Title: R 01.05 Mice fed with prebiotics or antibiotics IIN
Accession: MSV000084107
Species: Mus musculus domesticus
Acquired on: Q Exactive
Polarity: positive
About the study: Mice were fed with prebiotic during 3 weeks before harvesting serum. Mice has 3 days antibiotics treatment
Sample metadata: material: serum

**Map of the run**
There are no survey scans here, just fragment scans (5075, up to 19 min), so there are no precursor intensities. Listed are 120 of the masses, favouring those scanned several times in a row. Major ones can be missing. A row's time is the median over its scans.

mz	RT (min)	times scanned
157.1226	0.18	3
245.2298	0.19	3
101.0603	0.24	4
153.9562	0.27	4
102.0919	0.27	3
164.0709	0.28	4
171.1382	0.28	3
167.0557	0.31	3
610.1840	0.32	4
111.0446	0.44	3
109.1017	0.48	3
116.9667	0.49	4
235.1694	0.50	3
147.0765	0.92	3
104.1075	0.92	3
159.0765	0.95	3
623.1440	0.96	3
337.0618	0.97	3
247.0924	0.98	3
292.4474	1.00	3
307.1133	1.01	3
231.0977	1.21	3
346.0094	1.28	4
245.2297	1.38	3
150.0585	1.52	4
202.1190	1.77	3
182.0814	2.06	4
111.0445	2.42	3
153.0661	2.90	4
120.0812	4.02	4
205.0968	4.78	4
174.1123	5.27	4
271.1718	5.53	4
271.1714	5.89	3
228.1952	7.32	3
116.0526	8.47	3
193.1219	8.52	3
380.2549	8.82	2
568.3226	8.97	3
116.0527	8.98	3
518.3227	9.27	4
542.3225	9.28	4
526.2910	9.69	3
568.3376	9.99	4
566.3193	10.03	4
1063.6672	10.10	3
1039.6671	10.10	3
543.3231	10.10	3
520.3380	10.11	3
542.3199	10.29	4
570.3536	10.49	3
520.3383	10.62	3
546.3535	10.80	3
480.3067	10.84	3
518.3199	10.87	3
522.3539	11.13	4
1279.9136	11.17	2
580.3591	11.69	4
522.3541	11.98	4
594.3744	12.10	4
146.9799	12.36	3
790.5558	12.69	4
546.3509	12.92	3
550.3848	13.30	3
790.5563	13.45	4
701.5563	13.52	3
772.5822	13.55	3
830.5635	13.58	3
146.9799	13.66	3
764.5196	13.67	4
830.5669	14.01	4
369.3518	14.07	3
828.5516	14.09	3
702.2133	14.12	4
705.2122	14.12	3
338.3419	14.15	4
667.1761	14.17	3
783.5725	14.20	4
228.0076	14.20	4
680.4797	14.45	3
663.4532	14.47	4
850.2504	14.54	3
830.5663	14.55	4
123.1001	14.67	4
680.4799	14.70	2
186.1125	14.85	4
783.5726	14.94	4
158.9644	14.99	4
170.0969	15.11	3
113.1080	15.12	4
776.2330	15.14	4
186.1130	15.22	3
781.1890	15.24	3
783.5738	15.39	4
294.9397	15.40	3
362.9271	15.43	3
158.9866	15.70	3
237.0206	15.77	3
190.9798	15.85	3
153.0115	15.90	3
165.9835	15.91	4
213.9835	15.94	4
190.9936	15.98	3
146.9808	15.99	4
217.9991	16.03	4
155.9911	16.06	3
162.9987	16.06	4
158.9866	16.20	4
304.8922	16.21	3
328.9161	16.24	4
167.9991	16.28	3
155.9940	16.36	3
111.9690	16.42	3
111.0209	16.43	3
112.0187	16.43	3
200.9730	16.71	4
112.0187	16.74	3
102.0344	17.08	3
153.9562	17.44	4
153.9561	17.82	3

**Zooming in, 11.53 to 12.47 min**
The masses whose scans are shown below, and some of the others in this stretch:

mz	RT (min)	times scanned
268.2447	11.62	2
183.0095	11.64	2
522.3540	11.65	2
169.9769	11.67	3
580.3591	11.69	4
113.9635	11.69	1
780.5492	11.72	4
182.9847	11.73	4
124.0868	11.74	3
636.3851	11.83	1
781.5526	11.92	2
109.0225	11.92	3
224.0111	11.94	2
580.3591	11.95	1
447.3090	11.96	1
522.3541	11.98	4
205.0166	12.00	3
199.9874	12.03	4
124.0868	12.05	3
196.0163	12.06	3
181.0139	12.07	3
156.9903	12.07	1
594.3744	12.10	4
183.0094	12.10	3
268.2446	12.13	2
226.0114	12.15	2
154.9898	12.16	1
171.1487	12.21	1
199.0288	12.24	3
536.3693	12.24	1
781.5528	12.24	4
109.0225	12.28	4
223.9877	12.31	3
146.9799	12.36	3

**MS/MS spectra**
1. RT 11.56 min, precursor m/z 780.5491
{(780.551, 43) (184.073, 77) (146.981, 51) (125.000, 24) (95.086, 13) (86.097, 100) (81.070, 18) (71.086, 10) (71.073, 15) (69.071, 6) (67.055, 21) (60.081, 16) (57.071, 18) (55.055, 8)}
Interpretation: Likely the lipid PC 34:2 (C42H80NO8P, [M+Na]+). Another ion of the same compound would help confirm this.
Fragment ions:
- m/z 55.055 C4H7+
- m/z 57.071 C4H9+
- m/z 60.081 C3H10N+
- m/z 67.055 C5H7+
- m/z 69.071 C5H9+
- m/z 71.086 C5H11+
- m/z 81.070 C6H9+
- m/z 86.097 C5H12N+
- m/z 95.086 C7H11+
- m/z 146.981 C2H5NaO4P+
- m/z 780.551 precursor

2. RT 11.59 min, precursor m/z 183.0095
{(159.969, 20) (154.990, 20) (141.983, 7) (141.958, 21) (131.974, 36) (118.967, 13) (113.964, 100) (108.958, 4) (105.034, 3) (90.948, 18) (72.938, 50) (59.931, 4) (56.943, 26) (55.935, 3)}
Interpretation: Likely inorganic or metal-containing ion.

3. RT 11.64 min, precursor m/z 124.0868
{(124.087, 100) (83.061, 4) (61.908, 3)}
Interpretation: Best ion formula, uncertain: C6H10N3+. A better scan would help confirm this.
Fragment ions:
- m/z 83.061 C4H7N2+ (loss of C2H3N)
- m/z 124.087 precursor

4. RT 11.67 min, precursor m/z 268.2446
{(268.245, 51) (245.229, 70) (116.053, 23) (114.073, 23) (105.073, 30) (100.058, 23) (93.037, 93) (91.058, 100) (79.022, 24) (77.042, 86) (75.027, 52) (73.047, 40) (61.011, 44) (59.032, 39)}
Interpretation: Unassigned.

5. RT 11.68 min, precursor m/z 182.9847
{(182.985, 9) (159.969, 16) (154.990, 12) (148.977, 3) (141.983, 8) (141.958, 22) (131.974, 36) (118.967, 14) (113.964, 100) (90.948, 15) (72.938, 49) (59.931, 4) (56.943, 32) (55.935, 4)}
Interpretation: Likely inorganic or metal-containing ion.

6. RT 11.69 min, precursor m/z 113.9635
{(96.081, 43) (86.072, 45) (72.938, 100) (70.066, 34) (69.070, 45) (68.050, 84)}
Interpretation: Likely iron adduct ion: FeC2H4NO+. A better scan would help confirm this.

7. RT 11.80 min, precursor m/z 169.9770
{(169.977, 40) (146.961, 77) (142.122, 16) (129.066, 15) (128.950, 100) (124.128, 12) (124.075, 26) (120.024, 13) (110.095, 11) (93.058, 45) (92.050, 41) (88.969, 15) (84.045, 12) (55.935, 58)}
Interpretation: Likely inorganic or metal-containing ion.

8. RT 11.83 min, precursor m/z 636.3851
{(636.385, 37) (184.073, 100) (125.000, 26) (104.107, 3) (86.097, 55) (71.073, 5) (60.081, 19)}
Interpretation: Best ion formula, uncertain: C31H59NO10P+.
Fragment ions:
- m/z 60.081 C3H10N+
- m/z 86.097 C5H12N+
- m/z 125.000 C2H6O4P+
- m/z 184.073 C5H15NO4P+
- m/z 636.385 precursor

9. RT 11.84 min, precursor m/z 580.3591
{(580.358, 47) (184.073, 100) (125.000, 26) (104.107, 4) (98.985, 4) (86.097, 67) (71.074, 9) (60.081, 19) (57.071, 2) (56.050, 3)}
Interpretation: Ion C28H55NO9P+, likely [M+H]+ of C28H54NO9P; structure open.
Fragment ions:
- m/z 60.081 C3H10N+
- m/z 86.097 C5H12N+
- m/z 98.985 H4O4P+
- m/z 125.000 C2H6O4P+
- m/z 184.073 C5H15NO4P+
- m/z 580.358 precursor

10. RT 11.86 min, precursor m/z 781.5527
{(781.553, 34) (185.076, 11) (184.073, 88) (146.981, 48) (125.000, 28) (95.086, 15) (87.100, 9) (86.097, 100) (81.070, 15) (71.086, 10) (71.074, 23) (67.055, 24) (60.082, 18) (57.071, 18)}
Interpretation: Fragments with one fitting formula: 95.086 C7H11+, 86.097 C5H12N+, 81.070 C6H9+, 71.086 C5H11+, 67.055 C5H7+, 60.082 C3H10N+, 57.071 C4H9+.

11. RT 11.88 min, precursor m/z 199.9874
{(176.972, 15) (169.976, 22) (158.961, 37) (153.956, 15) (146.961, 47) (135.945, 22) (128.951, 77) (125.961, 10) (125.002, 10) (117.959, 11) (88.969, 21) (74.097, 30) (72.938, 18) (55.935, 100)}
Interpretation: Likely inorganic or metal-containing ion.

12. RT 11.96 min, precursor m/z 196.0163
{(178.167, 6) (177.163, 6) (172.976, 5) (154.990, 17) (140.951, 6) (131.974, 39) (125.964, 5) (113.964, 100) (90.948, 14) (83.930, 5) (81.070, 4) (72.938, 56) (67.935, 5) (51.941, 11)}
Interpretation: Likely inorganic or metal-containing ion.

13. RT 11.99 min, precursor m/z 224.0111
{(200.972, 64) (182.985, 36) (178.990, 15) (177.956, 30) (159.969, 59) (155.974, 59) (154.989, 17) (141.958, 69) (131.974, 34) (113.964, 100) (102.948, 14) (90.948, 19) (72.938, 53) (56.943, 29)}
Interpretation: Likely inorganic or metal-containing ion.

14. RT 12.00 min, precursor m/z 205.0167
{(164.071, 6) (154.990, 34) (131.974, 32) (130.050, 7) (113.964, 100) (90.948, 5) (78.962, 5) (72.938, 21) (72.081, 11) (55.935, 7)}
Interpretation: Likely inorganic or metal-containing ion.

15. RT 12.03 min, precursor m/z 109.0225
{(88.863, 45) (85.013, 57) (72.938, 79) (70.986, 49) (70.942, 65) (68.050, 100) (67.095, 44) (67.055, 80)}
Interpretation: Likely inorganic or metal-containing ion. A better scan would help confirm this.

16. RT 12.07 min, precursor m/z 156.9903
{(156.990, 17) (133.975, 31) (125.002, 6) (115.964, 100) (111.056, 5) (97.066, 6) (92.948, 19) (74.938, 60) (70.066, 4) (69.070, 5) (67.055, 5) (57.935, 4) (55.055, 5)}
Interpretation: Likely inorganic or metal-containing ion.

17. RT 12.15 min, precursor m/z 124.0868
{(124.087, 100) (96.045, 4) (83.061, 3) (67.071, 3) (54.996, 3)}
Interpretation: Best ion formula, uncertain: C6H10N3+.

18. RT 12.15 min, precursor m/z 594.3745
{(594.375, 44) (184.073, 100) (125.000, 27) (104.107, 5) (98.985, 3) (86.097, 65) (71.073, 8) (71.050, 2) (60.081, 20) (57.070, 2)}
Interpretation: Likely the lipid PC 21:1;O (C29H57NO9P, [M]+).
Fragment ions:
- m/z 60.081 C3H10N+
- m/z 86.097 C5H12N+
- m/z 104.107 C5H14NO+
- m/z 125.000 C2H6O4P+
- m/z 184.073 C5H15NO4P+
- m/z 594.375 precursor

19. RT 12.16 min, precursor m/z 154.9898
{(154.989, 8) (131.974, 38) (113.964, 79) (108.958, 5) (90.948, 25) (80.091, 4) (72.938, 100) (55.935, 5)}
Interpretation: Likely inorganic or metal-containing ion.

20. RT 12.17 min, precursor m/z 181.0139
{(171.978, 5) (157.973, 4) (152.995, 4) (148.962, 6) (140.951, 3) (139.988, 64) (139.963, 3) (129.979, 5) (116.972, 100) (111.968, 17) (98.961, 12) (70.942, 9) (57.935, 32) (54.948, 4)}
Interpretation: Likely inorganic or metal-containing ion.

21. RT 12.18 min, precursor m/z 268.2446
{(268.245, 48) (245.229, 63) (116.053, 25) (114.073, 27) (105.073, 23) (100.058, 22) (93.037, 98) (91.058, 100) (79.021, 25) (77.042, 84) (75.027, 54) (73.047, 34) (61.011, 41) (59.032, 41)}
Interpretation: No annotation.

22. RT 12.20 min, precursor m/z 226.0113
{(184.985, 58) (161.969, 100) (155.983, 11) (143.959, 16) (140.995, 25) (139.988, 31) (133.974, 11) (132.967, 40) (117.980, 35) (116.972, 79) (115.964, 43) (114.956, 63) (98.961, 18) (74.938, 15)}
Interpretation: Likely inorganic or metal-containing ion.

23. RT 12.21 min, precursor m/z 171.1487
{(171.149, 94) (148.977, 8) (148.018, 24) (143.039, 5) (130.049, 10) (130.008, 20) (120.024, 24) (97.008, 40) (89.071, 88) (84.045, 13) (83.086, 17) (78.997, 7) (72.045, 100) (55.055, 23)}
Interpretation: Ion C9H19N2O+, likely [M+H]+ of C9H18N2O; structure open.
Fragment ions:
- m/z 55.055 C4H7+ (loss of C5H12N2O)
- m/z 72.045 C3H6NO+ (loss of C6H13N)
- m/z 83.086 C6H11+ (loss of C3H8N2O)
- m/z 84.045 C4H6NO+ (loss of C5H13N)
- m/z 89.071 C3H9N2O+ (loss of C6H10)
- m/z 171.149 precursor
Possible structures for C9H18N2O [M+H]+ (probability):
- 0.43 3-Cyclohexyl-1,1-dimethylurea, CN(C)C(=O)NC1CCCCC1
- 0.57 other

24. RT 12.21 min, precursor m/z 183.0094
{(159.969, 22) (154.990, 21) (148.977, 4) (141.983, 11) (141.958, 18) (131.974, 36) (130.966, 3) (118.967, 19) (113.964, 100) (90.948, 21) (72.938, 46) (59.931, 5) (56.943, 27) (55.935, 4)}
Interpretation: Likely inorganic or metal-containing ion.

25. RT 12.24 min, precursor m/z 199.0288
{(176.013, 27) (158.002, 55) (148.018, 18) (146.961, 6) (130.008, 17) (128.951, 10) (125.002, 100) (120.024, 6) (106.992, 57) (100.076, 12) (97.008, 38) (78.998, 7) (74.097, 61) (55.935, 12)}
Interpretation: No annotation.

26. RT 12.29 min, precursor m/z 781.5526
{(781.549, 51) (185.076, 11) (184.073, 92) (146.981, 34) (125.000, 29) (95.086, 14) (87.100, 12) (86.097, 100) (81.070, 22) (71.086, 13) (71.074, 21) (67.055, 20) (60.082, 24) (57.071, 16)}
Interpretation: Fragments with one fitting formula: 95.086 C7H11+, 86.097 C5H12N+, 81.070 C6H9+, 71.086 C5H11+, 67.055 C5H7+, 60.082 C3H10N+, 57.071 C4H9+.

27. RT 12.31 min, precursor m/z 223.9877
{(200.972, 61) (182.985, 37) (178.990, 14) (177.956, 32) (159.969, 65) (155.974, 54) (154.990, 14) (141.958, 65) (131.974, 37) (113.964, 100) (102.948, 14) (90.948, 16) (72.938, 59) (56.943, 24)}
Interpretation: Likely inorganic or metal-containing ion.

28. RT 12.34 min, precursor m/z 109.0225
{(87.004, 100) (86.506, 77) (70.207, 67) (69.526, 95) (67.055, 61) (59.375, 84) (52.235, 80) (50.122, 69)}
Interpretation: Likely inorganic or metal-containing ion. A better scan would help confirm this.

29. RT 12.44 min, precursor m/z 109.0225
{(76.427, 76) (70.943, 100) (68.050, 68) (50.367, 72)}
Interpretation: Likely inorganic or metal-containing ion. A better scan would help confirm this.

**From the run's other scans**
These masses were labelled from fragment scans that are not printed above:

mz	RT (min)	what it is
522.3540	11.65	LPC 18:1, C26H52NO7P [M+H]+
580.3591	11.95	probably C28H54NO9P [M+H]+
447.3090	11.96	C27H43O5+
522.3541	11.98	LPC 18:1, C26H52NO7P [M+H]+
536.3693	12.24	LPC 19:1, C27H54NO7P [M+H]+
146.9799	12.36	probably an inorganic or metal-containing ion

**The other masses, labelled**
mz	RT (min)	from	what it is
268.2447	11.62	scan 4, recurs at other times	no label (perhaps background, or a peak's tail)
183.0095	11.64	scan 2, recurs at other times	probably an inorganic or metal-containing ion (perhaps background, or a peak's tail)
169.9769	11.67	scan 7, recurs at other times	probably an inorganic or metal-containing ion (perhaps background, or a peak's tail)
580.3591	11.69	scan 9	probably C28H54NO9P [M+H]+
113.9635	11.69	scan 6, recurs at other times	probably an iron adduct ion (perhaps background, or a peak's tail)
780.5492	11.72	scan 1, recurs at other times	likely PC 34:2, C42H80NO8P [M+Na]+ (perhaps background, or a peak's tail)
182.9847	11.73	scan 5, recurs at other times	probably an inorganic or metal-containing ion (perhaps background, or a peak's tail)
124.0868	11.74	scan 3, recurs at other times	tentatively C6H10N3+ (perhaps background, or a peak's tail)
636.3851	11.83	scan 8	tentatively C31H59NO10P+
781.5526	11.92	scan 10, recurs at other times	no label (perhaps background, or a peak's tail)
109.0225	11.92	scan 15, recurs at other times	probably an inorganic or metal-containing ion (perhaps background, or a peak's tail)
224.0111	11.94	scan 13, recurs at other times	probably an inorganic or metal-containing ion (perhaps background, or a peak's tail)
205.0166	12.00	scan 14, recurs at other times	probably an inorganic or metal-containing ion (perhaps background, or a peak's tail)
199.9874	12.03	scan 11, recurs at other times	probably an inorganic or metal-containing ion (perhaps background, or a peak's tail)
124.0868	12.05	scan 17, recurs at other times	tentatively C6H10N3+ (perhaps background, or a peak's tail)
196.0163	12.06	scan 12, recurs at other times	probably an inorganic or metal-containing ion (perhaps background, or a peak's tail)
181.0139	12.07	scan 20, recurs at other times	probably an inorganic or metal-containing ion (perhaps background, or a peak's tail)
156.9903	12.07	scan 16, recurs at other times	probably an inorganic or metal-containing ion (perhaps background, or a peak's tail)
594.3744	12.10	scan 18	likely PC 21:1;O, C29H57NO9P [M]+
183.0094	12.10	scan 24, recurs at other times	probably an inorganic or metal-containing ion (perhaps background, or a peak's tail)
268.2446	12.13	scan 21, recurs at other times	no label (perhaps background, or a peak's tail)
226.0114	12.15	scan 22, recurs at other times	probably an inorganic or metal-containing ion (perhaps background, or a peak's tail)
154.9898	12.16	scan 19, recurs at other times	probably an inorganic or metal-containing ion (perhaps background, or a peak's tail)
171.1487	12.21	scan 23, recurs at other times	probably C9H18N2O [M+H]+ (perhaps background, or a peak's tail)
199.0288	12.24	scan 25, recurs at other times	no label (perhaps background, or a peak's tail)
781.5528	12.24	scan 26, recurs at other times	no label (perhaps background, or a peak's tail)
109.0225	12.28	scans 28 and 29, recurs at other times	probably an inorganic or metal-containing ion (perhaps background, or a peak's tail)
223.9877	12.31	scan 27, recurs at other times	probably an inorganic or metal-containing ion (perhaps background, or a peak's tail)